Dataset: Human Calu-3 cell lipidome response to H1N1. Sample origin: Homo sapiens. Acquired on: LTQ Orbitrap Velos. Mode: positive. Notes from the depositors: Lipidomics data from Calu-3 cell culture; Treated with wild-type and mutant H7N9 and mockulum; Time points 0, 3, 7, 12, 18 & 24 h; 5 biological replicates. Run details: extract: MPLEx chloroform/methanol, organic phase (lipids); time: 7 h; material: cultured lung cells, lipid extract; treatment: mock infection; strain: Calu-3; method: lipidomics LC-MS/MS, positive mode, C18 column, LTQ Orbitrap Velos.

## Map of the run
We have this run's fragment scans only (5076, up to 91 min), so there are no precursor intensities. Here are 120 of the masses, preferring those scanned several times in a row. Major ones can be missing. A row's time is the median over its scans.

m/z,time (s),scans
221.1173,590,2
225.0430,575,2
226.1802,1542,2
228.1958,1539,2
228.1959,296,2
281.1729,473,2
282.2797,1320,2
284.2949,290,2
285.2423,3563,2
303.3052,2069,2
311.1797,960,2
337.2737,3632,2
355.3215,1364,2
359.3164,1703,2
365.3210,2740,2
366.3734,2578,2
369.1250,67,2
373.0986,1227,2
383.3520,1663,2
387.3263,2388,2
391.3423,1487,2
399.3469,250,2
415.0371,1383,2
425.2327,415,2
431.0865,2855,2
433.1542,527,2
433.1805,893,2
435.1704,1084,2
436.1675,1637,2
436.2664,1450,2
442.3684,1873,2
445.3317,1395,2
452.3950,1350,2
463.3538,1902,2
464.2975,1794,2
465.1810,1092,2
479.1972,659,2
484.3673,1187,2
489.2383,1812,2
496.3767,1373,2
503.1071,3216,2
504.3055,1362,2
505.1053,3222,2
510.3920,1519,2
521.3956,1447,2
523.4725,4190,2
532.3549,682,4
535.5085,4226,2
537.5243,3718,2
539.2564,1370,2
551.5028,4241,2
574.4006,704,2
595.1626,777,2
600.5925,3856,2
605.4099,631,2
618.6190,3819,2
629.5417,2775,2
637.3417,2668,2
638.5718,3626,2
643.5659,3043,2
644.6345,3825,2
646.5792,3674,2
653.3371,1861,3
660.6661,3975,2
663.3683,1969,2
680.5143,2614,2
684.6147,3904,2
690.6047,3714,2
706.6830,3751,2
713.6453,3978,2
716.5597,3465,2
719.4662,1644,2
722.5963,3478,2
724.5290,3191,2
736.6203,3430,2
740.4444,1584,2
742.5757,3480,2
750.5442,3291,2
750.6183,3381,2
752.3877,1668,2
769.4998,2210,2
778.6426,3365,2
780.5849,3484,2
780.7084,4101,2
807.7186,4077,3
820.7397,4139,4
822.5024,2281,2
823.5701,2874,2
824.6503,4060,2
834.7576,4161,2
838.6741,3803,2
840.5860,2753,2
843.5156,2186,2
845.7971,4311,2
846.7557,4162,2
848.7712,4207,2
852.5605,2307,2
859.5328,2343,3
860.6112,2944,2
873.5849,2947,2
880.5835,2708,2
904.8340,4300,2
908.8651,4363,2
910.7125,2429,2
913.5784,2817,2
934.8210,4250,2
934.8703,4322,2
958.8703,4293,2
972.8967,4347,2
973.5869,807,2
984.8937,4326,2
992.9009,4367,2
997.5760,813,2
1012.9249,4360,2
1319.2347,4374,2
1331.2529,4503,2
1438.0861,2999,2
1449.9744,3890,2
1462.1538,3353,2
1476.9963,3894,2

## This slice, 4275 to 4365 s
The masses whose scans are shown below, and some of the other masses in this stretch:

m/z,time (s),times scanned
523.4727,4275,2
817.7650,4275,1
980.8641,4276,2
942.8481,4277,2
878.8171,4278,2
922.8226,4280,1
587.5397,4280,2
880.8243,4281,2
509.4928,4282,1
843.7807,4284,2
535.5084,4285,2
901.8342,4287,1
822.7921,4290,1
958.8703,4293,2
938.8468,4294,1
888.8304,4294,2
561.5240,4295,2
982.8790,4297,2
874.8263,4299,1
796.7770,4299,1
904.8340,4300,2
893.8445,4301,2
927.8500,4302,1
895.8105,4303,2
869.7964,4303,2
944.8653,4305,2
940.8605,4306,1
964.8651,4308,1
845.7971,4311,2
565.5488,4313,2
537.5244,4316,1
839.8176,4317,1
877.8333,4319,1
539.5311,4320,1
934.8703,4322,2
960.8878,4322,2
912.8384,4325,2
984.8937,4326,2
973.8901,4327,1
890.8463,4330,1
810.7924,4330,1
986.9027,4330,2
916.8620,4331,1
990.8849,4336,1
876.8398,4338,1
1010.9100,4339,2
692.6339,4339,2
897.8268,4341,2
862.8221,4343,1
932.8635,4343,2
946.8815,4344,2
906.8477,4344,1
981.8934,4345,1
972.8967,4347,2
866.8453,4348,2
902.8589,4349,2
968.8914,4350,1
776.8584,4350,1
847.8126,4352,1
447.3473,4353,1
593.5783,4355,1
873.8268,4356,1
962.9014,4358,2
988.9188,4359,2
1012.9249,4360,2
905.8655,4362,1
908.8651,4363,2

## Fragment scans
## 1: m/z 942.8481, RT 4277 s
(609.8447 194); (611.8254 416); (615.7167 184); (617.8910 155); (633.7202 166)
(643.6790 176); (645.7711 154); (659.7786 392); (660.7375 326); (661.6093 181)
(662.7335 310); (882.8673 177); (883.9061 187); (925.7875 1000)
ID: Best ion formula, uncertain: C60H112NO6+.

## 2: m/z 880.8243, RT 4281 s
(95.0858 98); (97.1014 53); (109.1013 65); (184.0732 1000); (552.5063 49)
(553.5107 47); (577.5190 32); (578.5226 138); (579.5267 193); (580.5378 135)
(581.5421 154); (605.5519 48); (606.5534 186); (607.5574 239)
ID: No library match. Formula: undetermined. By mass alone: 109.1013 C8H13+, 97.1014 C7H13+, 95.0858 C7H11+.

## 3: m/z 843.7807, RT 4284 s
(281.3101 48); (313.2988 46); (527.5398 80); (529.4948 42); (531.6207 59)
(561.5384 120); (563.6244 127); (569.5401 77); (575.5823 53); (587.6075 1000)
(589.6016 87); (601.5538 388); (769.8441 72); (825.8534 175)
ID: Best ion formula, uncertain: C55H103O5+. A better scan would help confirm this.

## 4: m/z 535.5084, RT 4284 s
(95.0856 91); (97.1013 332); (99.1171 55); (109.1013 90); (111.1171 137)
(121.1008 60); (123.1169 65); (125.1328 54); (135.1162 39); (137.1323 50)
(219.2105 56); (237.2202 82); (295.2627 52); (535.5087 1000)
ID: Best ion formula, uncertain: C35H67O3+. Estimated probability 0.58.
Annotated peaks:
95.0856 C7H11+
97.1013 C7H13+
99.1171 C7H15+
109.1013 C8H13+
111.1171 C8H15+
121.1008 C9H13+
123.1169 C9H15+
125.1328 C9H17+
135.1162 C10H15+
137.1323 C10H17+
219.2105 C16H27+
295.2627 C19H35O2+
535.5087 precursor

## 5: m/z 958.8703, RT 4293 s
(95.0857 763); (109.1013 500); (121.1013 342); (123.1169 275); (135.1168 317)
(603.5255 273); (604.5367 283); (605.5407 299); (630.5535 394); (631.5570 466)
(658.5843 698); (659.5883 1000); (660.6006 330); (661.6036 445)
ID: The ion is C61H114NO6+. The selected precursor is its M+2 isotope peak.

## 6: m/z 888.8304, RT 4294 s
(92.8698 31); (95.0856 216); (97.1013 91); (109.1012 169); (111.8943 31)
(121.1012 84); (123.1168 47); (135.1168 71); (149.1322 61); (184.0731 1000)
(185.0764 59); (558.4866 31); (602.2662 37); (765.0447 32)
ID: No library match. Formula: undetermined. By mass alone: 149.1322 C11H17+, 135.1168 C10H15+, 121.1012 C9H13+, 109.1012 C8H13+, 97.1013 C7H13+, 95.0856 C7H11+.

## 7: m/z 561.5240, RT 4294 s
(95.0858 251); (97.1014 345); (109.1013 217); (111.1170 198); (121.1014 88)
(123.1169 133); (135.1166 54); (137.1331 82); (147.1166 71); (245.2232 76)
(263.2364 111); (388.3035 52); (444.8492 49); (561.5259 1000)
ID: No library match. Candidate ion formulas, none certain: C37H69O3+ 0.73. The first would be C37H68O3 as [M+H]+. Assuming C37H69O3+: peaks explained: 263.2364 C18H31O+, 147.1166 C11H15+, 137.1331 C10H17+, 135.1166 C10H15+, 123.1169 C9H15+, 121.1014 C9H13+, 111.1170 C8H15+, 109.1013 C8H13+, 97.1014 C7H13+, 95.0858 C7H11+.

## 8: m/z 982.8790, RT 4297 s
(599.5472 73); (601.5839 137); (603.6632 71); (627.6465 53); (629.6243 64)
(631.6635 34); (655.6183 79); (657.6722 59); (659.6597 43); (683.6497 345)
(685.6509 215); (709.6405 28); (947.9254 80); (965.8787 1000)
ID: Best ion formula, uncertain: C63H116NO6+. Estimated probability 0.75. Class: Glycerolipids.
Annotated peaks:
627.6465 C44H83O+
629.6243 C43H81O2+
685.6509 C46H85O3+
965.8787 C63H115NO5+•

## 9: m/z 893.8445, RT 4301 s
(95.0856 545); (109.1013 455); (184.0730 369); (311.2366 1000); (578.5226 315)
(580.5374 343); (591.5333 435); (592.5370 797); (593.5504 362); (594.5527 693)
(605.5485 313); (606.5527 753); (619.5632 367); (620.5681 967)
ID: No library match. Formula: undetermined. By mass alone: 109.1013 C8H13+, 95.0856 C7H11+.

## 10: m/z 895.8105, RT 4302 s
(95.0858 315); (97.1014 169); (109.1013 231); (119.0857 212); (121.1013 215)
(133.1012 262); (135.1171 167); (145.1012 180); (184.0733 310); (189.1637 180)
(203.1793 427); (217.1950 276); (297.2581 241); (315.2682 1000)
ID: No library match. Formula: undetermined. By mass alone: 145.1012 C11H13+, 135.1171 C10H15+, 133.1012 C10H13+, 121.1013 C9H13+, 119.0857 C9H11+, 109.1013 C8H13+, 97.1014 C7H13+, 95.0858 C7H11+.

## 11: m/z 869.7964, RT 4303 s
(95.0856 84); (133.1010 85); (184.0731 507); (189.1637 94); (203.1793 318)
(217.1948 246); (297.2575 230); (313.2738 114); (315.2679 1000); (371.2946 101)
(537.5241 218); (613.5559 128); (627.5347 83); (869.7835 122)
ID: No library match. Formula: undetermined. By mass alone: 133.1010 C10H13+, 95.0856 C7H11+.

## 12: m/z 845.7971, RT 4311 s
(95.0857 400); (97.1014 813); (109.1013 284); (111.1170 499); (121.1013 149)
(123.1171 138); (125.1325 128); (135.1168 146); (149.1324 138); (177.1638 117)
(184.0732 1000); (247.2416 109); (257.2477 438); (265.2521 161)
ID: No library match. Formula: undetermined. By mass alone: 149.1324 C11H17+, 135.1168 C10H15+, 125.1325 C9H17+, 123.1171 C9H15+, 121.1013 C9H13+, 111.1170 C8H15+, 109.1013 C8H13+, 97.1014 C7H13+, 95.0857 C7H11+.

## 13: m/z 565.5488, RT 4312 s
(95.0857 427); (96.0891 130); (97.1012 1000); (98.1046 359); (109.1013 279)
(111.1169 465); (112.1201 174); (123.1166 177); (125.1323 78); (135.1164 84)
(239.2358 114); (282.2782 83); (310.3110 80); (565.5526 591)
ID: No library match. Formula: undetermined. By mass alone: 135.1164 C10H15+, 125.1323 C9H17+, 123.1166 C9H15+, 111.1169 C8H15+, 109.1013 C8H13+, 97.1012 C7H13+, 95.0857 C7H11+.

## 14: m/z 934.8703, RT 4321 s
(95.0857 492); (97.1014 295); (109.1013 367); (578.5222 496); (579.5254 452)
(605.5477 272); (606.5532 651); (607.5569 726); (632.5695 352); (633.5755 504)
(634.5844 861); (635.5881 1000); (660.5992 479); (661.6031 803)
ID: Best ion formula, uncertain: C59H114NO6+. The selected precursor is its M+2 isotope peak.

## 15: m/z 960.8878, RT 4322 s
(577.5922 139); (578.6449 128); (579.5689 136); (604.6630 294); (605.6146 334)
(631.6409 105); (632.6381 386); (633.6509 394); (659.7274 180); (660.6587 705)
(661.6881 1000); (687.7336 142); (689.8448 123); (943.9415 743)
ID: Best ion formula, uncertain: C61H116NO6+. The selected precursor is its M+2 isotope peak.

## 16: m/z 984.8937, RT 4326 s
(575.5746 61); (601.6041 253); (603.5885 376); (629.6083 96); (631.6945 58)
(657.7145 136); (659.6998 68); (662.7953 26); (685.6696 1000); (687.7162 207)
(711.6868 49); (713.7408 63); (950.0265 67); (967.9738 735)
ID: Best ion formula, uncertain: C63H118NO6+.

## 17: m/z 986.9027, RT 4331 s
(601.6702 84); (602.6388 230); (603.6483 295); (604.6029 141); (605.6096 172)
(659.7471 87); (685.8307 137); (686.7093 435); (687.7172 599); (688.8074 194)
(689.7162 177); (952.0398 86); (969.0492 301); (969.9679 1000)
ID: Best ion formula, uncertain: C63H118NO6+. The selected precursor is its M+2 isotope peak.

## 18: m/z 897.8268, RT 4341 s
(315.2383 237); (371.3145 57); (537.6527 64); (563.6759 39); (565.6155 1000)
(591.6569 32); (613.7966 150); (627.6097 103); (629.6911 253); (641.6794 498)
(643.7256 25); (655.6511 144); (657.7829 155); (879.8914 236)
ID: The ion is C59H109O5+. A better scan would help confirm this.

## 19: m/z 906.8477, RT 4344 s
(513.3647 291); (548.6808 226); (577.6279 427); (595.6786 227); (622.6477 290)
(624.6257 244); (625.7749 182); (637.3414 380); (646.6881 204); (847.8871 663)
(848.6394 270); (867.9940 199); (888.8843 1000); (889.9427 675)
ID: Best ion formula, uncertain: C57H112NO6+.

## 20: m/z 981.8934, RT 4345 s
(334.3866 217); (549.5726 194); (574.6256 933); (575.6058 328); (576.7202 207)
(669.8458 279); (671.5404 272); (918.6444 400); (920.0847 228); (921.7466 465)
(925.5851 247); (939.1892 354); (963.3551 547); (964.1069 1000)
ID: Best ion formula, uncertain: C63H117N2O5+. Another ion of the same compound would help confirm this.

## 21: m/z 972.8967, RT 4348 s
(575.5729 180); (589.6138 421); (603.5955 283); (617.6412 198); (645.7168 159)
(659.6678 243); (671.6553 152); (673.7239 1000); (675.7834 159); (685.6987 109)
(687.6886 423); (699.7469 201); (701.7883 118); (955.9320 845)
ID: Best ion formula, uncertain: C62H118NO6+. Estimated probability 0.88. Class: Glycerolipids.
Annotated peaks:
659.6678 C45H87O2+
671.6553 C42H87O5+
673.7239 C47H93O+
701.7883 C50H101+

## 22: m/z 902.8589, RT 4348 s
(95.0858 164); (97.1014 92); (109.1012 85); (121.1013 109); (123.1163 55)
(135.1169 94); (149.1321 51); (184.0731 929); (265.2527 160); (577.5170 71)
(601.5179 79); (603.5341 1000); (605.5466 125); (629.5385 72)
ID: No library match. Formula: undetermined. By mass alone: 149.1321 C11H17+, 135.1169 C10H15+, 123.1163 C9H15+, 121.1013 C9H13+, 109.1012 C8H13+, 97.1014 C7H13+, 95.0858 C7H11+.

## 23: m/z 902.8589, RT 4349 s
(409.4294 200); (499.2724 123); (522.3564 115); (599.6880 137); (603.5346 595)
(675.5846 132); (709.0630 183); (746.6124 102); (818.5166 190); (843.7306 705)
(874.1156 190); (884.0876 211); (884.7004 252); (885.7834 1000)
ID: Best ion formula, uncertain: C58H112NO5+. A better scan would help confirm this.

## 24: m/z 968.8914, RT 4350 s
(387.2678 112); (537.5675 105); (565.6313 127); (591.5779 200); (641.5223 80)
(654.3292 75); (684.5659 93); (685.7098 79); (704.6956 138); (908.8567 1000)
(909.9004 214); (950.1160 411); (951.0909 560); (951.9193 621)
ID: Best ion formula, uncertain: C63H116NO5+. The selected precursor is its M+2 isotope peak.

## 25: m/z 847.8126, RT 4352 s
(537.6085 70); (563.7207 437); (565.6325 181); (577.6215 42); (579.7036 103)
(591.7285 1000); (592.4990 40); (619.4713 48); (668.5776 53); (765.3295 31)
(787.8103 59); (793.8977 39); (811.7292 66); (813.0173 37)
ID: Best ion formula, uncertain: C55H107O5+. A better scan would help confirm this. Much of the strong signal is not assigned to this ion.

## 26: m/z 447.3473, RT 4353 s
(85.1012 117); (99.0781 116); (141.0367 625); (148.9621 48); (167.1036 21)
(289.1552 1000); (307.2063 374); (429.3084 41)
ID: Best ion formula, uncertain: C28H47O4+. A better scan would help confirm this. Much of the strong signal is not assigned to this ion.

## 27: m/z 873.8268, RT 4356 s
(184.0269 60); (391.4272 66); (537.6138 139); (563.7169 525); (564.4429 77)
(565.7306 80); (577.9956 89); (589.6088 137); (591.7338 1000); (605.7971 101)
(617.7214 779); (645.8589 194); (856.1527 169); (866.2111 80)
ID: Best ion formula, uncertain: C57H109O5+. A better scan would help confirm this.

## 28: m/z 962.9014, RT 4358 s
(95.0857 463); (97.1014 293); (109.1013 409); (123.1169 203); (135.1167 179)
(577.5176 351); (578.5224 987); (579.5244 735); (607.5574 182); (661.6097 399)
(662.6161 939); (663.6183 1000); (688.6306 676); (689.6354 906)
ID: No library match. Formula: undetermined. By mass alone: 135.1167 C10H15+, 123.1169 C9H15+, 109.1013 C8H13+, 97.1014 C7H13+, 95.0857 C7H11+.

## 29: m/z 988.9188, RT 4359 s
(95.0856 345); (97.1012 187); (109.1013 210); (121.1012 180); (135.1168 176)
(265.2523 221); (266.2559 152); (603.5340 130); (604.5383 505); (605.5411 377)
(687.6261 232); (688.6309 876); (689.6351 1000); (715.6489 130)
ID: Best ion formula, uncertain: C63H120NO6+. The selected precursor is its M+2 isotope peak.

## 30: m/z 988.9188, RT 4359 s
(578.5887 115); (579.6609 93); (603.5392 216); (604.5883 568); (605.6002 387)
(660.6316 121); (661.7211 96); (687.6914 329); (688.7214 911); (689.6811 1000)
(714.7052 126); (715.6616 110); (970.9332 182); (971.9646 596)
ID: Best ion formula, uncertain: C63H120NO6+. The selected precursor is its M+2 isotope peak.

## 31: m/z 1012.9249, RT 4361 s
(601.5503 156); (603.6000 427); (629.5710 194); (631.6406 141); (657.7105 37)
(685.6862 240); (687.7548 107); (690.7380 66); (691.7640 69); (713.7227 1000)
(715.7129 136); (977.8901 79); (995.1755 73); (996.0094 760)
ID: The ion is C65H122NO6+. A better scan would help confirm this.

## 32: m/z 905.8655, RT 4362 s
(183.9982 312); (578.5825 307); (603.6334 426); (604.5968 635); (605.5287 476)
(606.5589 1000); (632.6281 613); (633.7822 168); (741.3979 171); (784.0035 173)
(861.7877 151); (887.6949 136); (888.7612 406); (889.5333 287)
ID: Best ion formula, uncertain: C57H113N2O5+. Another ion of the same compound would help confirm this.

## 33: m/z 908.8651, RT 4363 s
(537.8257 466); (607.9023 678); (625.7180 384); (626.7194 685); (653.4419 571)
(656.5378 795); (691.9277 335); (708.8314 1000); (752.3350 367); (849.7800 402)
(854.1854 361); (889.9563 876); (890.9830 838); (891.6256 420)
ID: Best ion formula, uncertain: C57H114NO6+.

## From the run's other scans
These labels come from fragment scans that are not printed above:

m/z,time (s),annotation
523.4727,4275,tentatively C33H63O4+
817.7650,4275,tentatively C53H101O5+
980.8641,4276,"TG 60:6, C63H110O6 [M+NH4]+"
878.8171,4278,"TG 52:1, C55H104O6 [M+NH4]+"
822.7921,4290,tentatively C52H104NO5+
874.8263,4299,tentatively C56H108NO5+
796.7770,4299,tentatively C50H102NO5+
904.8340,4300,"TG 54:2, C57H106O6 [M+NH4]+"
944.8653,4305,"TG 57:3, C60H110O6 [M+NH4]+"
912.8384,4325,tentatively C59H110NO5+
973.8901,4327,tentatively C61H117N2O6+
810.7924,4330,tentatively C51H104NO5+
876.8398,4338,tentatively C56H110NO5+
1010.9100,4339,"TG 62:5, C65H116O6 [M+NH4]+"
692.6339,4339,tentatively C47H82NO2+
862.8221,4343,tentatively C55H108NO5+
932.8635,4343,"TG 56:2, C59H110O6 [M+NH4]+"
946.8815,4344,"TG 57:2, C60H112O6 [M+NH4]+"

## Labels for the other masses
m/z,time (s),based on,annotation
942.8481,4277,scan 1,tentatively C60H112NO6+
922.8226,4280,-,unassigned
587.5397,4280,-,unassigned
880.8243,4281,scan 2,unassigned
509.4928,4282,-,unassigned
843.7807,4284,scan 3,tentatively C55H103O5+
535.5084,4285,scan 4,tentatively C35H67O3+
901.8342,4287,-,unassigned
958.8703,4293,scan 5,perhaps an isotope peak of C61H114NO6+
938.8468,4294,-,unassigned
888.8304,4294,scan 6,unassigned
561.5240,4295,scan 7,unassigned
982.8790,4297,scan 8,tentatively C63H116NO6+
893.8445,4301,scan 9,unassigned
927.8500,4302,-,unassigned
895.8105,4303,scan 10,unassigned
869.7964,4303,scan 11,unassigned
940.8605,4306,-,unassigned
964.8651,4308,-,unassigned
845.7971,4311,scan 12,unassigned
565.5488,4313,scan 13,unassigned
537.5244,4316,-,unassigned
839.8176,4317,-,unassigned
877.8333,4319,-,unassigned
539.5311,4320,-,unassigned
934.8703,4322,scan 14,perhaps an isotope peak of C59H114NO6+
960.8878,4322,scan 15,perhaps an isotope peak of C61H116NO6+
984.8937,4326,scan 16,tentatively C63H118NO6+
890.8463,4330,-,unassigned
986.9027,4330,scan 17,perhaps an isotope peak of C63H118NO6+
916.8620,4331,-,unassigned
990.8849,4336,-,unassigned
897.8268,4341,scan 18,probably C59H109O5+
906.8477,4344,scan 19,tentatively C57H112NO6+
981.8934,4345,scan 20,tentatively C63H117N2O5+
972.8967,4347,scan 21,tentatively C62H118NO6+
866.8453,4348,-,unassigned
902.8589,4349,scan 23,tentatively C58H112NO5+
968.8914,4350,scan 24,perhaps an isotope peak of C63H116NO5+
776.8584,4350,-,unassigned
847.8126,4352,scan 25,tentatively C55H107O5+ (the spectrum may be mixed)
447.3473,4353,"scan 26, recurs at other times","tentatively C28H47O4+ (the spectrum may be mixed) (perhaps background, or a peak's tail)"
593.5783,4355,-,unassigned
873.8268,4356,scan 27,tentatively C57H109O5+
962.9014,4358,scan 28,unassigned
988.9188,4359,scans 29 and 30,perhaps an isotope peak of C63H120NO6+
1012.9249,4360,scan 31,probably C65H122NO6+
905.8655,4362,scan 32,tentatively C57H113N2O5+
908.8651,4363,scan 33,tentatively C57H114NO6+